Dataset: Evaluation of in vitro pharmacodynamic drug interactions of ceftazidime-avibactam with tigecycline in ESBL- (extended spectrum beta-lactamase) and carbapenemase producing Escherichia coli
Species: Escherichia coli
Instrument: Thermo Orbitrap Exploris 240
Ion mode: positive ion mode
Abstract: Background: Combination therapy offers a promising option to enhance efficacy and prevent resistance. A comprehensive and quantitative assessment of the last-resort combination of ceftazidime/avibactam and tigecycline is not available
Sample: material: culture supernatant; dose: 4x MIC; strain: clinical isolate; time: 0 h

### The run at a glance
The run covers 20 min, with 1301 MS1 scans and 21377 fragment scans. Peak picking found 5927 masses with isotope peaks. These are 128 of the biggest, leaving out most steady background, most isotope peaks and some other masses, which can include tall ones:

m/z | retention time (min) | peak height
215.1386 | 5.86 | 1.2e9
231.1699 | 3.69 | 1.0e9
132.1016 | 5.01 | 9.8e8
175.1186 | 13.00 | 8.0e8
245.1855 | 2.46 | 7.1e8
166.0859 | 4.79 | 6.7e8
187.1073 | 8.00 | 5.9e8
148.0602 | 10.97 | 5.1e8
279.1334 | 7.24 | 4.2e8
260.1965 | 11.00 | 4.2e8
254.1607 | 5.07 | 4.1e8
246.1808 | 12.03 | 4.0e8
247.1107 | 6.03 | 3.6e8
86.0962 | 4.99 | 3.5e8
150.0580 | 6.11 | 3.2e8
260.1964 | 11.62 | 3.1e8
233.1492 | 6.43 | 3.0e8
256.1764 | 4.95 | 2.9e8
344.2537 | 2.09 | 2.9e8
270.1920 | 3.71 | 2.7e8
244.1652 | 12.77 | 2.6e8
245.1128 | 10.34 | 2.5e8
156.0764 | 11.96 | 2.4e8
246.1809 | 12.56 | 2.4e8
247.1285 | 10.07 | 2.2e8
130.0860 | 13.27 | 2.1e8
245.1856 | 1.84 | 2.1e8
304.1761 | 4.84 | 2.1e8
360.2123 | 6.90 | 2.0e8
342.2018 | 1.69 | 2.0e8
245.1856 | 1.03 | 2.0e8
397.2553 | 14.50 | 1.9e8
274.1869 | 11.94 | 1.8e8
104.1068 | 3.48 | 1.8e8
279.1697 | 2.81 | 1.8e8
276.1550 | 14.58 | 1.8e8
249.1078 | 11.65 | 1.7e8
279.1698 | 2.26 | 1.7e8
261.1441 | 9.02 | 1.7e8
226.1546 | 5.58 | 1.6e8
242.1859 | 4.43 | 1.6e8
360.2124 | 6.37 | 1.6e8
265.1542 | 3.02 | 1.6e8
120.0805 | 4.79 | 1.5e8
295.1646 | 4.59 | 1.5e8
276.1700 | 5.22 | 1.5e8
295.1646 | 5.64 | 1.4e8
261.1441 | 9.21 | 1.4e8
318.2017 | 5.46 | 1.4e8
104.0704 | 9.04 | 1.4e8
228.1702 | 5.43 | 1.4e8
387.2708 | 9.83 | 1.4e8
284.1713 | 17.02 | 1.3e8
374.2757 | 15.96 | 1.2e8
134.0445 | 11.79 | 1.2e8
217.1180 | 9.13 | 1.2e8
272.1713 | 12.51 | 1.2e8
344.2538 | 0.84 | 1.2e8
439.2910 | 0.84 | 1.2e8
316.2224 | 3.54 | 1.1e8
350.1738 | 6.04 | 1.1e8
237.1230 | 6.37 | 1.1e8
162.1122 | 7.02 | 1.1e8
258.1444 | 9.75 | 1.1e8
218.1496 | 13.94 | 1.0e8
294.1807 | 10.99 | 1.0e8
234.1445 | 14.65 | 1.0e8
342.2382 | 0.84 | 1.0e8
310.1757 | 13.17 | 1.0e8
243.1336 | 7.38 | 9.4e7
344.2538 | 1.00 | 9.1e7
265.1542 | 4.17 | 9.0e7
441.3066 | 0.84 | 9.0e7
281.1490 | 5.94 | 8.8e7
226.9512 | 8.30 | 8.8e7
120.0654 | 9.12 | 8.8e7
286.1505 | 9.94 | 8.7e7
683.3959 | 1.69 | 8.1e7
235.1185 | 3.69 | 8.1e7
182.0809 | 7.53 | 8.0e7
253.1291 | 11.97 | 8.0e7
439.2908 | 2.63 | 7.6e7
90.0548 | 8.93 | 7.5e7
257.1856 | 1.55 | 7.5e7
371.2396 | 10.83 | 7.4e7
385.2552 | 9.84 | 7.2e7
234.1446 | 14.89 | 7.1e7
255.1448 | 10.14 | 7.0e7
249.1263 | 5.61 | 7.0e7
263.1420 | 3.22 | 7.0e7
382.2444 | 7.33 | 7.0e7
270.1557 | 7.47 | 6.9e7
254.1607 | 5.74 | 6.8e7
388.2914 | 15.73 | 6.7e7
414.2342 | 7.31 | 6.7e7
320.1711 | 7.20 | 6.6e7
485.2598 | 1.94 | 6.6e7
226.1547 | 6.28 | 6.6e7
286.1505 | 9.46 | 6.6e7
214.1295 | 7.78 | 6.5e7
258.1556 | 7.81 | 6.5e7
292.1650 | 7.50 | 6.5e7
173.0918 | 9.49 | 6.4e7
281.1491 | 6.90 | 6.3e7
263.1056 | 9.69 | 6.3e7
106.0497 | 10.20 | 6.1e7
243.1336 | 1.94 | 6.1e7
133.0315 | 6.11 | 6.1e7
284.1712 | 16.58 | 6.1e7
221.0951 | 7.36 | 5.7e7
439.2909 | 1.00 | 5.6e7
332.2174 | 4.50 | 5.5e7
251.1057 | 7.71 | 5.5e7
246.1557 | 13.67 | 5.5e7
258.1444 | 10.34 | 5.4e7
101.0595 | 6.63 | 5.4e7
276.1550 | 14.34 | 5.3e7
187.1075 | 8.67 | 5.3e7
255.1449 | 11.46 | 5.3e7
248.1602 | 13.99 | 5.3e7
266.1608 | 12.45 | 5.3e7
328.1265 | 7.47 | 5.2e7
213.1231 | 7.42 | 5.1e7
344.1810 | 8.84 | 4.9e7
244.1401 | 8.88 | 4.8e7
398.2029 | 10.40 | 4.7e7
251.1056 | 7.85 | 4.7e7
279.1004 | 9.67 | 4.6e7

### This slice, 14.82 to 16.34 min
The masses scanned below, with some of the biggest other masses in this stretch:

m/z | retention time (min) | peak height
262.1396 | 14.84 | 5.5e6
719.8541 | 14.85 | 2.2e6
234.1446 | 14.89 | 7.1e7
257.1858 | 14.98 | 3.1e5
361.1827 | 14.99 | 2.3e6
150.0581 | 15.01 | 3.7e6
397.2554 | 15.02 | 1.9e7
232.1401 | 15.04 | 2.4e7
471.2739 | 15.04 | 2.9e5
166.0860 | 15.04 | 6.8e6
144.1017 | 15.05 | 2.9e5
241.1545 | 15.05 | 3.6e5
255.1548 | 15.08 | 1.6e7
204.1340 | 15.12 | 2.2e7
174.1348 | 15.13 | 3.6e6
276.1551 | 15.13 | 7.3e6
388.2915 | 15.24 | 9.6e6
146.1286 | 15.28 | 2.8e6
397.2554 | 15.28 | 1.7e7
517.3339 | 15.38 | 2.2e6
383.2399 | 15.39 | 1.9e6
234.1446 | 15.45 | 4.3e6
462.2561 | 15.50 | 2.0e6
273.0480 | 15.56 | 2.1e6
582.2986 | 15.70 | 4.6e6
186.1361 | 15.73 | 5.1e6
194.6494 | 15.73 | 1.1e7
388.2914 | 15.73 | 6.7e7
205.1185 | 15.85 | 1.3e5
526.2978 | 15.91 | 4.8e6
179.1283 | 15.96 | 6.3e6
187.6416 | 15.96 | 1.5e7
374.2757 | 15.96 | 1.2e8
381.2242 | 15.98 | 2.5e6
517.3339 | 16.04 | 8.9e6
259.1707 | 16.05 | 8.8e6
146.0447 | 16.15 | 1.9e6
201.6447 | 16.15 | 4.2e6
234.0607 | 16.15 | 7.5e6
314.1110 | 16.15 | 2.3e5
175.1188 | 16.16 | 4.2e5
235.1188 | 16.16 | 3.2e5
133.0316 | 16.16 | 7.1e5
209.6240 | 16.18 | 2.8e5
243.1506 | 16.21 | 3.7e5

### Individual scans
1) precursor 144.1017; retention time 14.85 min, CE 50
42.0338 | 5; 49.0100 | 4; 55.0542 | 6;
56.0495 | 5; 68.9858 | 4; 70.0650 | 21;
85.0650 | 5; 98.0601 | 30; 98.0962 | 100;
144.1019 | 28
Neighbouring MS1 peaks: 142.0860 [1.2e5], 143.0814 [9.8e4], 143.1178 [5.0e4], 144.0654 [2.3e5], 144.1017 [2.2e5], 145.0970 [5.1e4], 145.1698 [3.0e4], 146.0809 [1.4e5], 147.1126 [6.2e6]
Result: Composition C7H14NO2+; not identified further.
Assigned peaks:
- m/z 42.0338 C2H4N+
- m/z 55.0542 C4H7+ (loss of C3H7NO2)
- m/z 56.0495 C3H6N+ (loss of C4H8O2)
- m/z 70.0650 C4H8N+ (loss of C3H6O2)
- m/z 85.0650 C5H9O+ (loss of C2H5NO)
- m/z 98.0601 C5H8NO+ (loss of C2H6O)
- m/z 98.0962 C6H12N+ (loss of CH2O2)
- m/z 144.1019 C7H14NO2+ (precursor)

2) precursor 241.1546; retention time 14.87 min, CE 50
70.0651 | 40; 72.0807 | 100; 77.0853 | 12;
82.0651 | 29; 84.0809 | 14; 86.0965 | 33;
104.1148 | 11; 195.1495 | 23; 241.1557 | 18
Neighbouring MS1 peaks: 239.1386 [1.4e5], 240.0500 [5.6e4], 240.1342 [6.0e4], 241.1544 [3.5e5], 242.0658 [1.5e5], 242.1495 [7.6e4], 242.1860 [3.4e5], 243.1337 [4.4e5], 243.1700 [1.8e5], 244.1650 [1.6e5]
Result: Composition C12H21N2O3+; not identified further.
Assigned peaks:
- m/z 70.0651 C4H8N+
- m/z 72.0807 C4H10N+
- m/z 82.0651 C5H8N+
- m/z 84.0809 C5H10N+
- m/z 86.0965 C5H12N+
- m/z 195.1495 C11H19N2O+ (loss of CH2O2)
- m/z 241.1557 C12H21N2O3+ (precursor)

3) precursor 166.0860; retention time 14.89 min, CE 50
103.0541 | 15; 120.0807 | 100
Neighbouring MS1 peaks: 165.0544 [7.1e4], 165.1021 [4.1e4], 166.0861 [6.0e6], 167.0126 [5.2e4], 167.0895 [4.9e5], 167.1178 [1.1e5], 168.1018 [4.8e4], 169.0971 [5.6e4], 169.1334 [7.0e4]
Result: [M+H]+, C9H11NO2, NC(Cc1ccccc1)C(=O)O, Phenylalanine [level 2].
Assigned peaks:
- m/z 103.0541 C8H7+ (loss of CH5NO2)
- m/z 120.0807 C8H10N+ (loss of CH2O2)

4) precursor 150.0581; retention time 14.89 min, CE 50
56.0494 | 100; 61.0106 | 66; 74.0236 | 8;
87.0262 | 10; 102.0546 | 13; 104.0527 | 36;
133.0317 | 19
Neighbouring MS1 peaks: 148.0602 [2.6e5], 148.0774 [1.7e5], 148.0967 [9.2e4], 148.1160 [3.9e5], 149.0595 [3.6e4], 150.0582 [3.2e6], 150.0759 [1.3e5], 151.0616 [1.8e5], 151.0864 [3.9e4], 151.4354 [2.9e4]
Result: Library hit: Methionine; C5H11NO2S; [M+H]+; CSCCC(N)C(=O)O.
Assigned peaks:
- m/z 56.0494 C3H6N+ (loss of C2H6O2S)
- m/z 61.0106 C2H5S+ (loss of C3H7NO2)
- m/z 74.0236 C2H4NO2+ (loss of C3H8S)
- m/z 87.0262 C4H7S+ (loss of CH5NO2)
- m/z 102.0546 C4H8NO2+ (loss of CH4S)
- m/z 104.0527 C4H10NS+ (loss of CH2O2)
- m/z 133.0317 C5H9O2S+ (loss of NH3)

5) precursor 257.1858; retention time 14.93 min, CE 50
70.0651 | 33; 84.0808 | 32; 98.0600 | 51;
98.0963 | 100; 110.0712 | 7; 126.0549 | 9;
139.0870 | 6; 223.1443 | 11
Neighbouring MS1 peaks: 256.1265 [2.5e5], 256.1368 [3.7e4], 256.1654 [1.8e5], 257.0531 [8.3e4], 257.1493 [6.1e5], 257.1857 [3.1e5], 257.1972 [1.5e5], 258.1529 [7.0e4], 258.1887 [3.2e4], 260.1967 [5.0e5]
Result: Composition C13H25N2O3+; not identified further.
Assigned peaks:
- m/z 70.0651 C4H8N+
- m/z 84.0808 C5H10N+
- m/z 98.0600 C5H8NO+
- m/z 98.0963 C6H12N+
- m/z 126.0549 C6H8NO2+
- m/z 139.0870 C7H11N2O+
- m/z 223.1443 C12H19N2O2+

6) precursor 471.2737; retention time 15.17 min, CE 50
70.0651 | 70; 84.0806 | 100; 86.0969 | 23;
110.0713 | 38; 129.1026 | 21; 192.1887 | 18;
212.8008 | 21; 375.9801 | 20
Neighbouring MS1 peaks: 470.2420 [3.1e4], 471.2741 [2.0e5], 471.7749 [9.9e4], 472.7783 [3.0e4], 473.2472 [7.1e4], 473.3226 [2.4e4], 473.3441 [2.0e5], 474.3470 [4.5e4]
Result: Small ions: 110.0713 C5H8N3+, 84.0806 C5H10N+, 70.0651 C4H8N+. Possible markers: 110.0713 (histidine immonium), 84.0806 (lysine or pipecolate immonium), 70.0651 (proline immonium).

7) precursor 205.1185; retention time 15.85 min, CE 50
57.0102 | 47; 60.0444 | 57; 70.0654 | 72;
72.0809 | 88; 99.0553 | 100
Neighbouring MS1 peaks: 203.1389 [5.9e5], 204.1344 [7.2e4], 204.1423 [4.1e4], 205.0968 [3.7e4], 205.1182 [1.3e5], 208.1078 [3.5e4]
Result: Tentative composition C8H17N2O4+.
Assigned peaks:
- m/z 60.0444 C2H6NO+
- m/z 70.0654 C4H8N+
- m/z 72.0809 C4H10N+
- m/z 99.0553 C4H7N2O+

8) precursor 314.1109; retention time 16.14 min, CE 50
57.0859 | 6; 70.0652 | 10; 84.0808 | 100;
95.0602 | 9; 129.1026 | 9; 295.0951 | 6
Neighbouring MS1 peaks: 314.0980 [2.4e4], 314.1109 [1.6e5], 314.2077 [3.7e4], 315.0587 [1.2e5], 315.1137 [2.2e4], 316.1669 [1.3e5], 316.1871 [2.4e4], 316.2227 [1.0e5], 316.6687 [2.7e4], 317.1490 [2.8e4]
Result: Likely formula C11H21N3O5 ([M+K]+, ion C11H21KN3O5+). Class: Carboxylic acids and derivatives. This ion alone may not settle the call.
Assigned peaks:
- m/z 70.0652 C4H8N+
- m/z 84.0808 C5H10N+
- m/z 95.0602 C5H7N2+
- m/z 129.1026 C6H13N2O+

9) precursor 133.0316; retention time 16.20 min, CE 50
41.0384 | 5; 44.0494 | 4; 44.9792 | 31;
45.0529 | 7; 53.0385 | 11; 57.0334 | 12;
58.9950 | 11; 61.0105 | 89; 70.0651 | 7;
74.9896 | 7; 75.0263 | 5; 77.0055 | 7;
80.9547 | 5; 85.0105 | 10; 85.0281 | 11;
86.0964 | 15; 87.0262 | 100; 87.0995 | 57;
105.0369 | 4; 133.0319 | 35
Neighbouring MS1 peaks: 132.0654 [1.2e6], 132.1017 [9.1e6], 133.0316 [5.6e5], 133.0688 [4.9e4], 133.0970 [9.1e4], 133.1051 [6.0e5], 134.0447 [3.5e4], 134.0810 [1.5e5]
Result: Precursor loses CH2O2 to 87.0262. Small ions: 85.0281 C4H5O2+, 57.0334 C3H5O+, 53.0385 C4H5+, 41.0384 C3H5+. The spectrum may be mixed.

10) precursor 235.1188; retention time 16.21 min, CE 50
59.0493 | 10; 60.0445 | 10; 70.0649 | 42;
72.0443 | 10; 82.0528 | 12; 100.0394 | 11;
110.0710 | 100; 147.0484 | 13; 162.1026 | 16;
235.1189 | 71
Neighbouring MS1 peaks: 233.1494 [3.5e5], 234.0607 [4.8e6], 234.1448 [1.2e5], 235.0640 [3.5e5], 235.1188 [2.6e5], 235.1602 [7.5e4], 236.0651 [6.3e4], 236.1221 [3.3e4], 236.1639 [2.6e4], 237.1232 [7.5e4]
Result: [M+H]+ of C11H14N4O2, probably Cyclo(his-pro), O=C1C(Cc2cnc[nH]2)N=C(O)C2CCCN12. The spectrum may be mixed.
Structure candidates for C11H14N4O2 [M+H]+, most likely first:
- Cyclo(his-pro), O=C1C(Cc2cnc[nH]2)N=C(O)C2CCCN12 83%
- something else 17%
Assigned peaks:
- m/z 59.0493 C3H7O+
- m/z 60.0445 C2H6NO+
- m/z 70.0649 C4H8N+ pyrrolinium (proline/pyrrolidine immonium)
- m/z 72.0443 C3H6NO+
- m/z 100.0394 C4H6NO2+
- m/z 110.0710 C5H8N3+ histidine immonium
- m/z 162.1026 C9H12N3+ (loss of C2H3NO2)
- m/z 235.1189 C11H15N4O2+ (precursor)

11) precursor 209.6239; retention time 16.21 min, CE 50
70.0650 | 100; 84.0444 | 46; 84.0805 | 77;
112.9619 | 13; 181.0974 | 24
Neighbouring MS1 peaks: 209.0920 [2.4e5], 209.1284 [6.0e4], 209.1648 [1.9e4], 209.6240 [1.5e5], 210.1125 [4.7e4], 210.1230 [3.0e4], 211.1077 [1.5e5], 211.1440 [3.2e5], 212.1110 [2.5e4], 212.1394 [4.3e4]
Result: Not annotated. The spectrum may be mixed.

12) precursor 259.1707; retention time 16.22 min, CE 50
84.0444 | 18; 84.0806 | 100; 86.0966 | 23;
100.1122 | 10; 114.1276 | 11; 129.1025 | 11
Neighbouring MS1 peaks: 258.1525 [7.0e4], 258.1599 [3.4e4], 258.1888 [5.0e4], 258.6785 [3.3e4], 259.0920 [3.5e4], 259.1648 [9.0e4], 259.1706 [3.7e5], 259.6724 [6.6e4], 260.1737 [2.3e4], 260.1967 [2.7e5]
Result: No confident match or formula.

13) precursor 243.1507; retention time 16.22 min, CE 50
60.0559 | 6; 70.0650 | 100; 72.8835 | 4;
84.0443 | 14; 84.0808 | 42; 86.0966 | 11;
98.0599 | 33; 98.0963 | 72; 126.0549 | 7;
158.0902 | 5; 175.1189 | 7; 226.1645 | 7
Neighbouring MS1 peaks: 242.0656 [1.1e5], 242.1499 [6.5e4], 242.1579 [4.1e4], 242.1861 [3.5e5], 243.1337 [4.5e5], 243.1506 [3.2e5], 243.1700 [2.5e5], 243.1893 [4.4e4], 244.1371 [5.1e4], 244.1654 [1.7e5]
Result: Tentative composition C12H21N2O3+. The selected precursor is its M+2 isotope peak. The spectrum may be mixed.

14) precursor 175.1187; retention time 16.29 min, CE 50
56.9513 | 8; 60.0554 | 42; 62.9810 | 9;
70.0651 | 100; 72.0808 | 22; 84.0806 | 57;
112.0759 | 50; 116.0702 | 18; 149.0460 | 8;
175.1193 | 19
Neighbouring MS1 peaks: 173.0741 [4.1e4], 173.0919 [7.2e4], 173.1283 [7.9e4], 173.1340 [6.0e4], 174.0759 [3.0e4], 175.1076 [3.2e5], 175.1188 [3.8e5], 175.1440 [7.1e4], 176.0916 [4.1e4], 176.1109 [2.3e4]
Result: [M+H]+ of C6H14N4O2, probably Arginine, NC(N)=NCCCC(N)C(=O)O. Class: Carboxylic acids and derivatives. The spectrum may be mixed.
Structure candidates for C6H14N4O2 [M+H]+, most likely first:
- Arginine, NC(N)=NCCCC(N)C(=O)O 78%
- something else 22%
Assigned peaks:
- m/z 70.0651 C4H8N+
- m/z 72.0808 C4H10N+
- m/z 84.0806 C5H10N+ (loss of CH5N3O2)
- m/z 116.0702 C5H10NO2+ (*CCCC(N)C(=O)O)
- m/z 175.1193 C6H15N4O2+ (precursor)

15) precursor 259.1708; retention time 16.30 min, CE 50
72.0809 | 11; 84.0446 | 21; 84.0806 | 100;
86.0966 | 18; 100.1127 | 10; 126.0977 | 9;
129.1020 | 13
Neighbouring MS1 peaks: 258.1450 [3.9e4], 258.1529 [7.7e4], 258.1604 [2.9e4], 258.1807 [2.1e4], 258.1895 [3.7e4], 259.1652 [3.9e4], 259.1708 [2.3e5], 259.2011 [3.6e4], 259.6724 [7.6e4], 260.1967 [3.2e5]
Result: Unknown.

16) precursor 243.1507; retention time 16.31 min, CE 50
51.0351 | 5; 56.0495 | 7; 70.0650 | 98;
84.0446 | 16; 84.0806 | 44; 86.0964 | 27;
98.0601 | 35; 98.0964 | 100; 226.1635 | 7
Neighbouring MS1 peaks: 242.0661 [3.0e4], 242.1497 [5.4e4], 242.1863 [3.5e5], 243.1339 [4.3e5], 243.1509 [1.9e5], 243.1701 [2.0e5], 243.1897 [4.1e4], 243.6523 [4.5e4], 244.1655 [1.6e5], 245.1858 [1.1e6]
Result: Small ions: 98.0964 C6H12N+, 98.0601 C5H8NO+, 86.0964 C5H12N+, 84.0806 C5H10N+, 84.0446 C4H6NO+, 70.0650 C4H8N+, 56.0495 C3H6N+. Possible markers: 86.0964 (leucine or isoleucine immonium), 84.0806 (lysine or pipecolate immonium), 84.0446 (glutamate or glutamine fragment). The spectrum may be mixed.

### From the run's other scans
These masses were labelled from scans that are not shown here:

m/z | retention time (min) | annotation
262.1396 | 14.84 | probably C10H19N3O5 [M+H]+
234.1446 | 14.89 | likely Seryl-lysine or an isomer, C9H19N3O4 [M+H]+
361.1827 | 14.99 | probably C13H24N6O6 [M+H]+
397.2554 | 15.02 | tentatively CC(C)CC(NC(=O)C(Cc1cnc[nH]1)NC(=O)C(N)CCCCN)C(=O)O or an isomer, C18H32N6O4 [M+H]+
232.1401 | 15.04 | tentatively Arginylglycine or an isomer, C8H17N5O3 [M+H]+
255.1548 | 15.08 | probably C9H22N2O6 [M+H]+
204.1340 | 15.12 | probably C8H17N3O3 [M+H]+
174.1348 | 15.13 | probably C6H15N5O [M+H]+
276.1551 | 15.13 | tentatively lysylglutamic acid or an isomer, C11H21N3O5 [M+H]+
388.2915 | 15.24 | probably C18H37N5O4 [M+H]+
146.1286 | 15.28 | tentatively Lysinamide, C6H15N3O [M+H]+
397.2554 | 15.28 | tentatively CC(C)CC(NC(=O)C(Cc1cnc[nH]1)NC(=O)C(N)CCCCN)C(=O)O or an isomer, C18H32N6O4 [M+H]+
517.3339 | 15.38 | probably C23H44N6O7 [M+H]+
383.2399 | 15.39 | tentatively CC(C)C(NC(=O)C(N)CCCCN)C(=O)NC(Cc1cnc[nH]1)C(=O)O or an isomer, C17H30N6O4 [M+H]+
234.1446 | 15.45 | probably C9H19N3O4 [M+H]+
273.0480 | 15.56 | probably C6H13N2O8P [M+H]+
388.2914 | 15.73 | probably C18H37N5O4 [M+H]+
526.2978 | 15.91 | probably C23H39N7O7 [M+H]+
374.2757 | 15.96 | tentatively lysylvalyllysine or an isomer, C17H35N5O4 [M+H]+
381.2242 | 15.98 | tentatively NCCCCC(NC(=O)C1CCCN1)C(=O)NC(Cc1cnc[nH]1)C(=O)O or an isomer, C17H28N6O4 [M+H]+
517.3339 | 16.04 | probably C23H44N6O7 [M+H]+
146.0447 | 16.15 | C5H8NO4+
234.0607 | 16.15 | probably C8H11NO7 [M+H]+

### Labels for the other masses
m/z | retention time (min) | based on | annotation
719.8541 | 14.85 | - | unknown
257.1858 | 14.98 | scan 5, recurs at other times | C13H25N2O3+ (perhaps background, or a peak's tail)
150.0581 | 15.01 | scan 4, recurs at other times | putatively Methionine, C5H11NO2S [M+H]+ (perhaps background, or a peak's tail)
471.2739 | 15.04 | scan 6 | unknown
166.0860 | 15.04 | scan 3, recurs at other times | putatively Phenylalanine, C9H11NO2 [M+H]+ (perhaps background, or a peak's tail)
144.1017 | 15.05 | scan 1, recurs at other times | C7H14NO2+ (perhaps background, or a peak's tail)
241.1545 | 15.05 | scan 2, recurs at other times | C12H21N2O3+ (perhaps background, or a peak's tail)
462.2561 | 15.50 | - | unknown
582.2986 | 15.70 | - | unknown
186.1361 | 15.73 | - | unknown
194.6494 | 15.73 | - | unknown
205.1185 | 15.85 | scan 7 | tentatively C8H17N2O4+
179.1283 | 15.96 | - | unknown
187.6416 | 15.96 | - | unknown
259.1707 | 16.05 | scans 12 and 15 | unknown
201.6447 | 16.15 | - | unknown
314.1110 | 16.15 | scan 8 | probably C11H21N3O5 [M+K]+
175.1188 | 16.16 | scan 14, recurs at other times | likely Arginine, C6H14N4O2 [M+H]+ (the spectrum may be mixed) (perhaps background, or a peak's tail)
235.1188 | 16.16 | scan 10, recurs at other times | likely Cyclo(his-pro), C11H14N4O2 [M+H]+ (the spectrum may be mixed) (perhaps background, or a peak's tail)
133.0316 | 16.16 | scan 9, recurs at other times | unknown (perhaps background, or a peak's tail)
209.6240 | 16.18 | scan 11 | unknown
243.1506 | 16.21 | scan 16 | unknown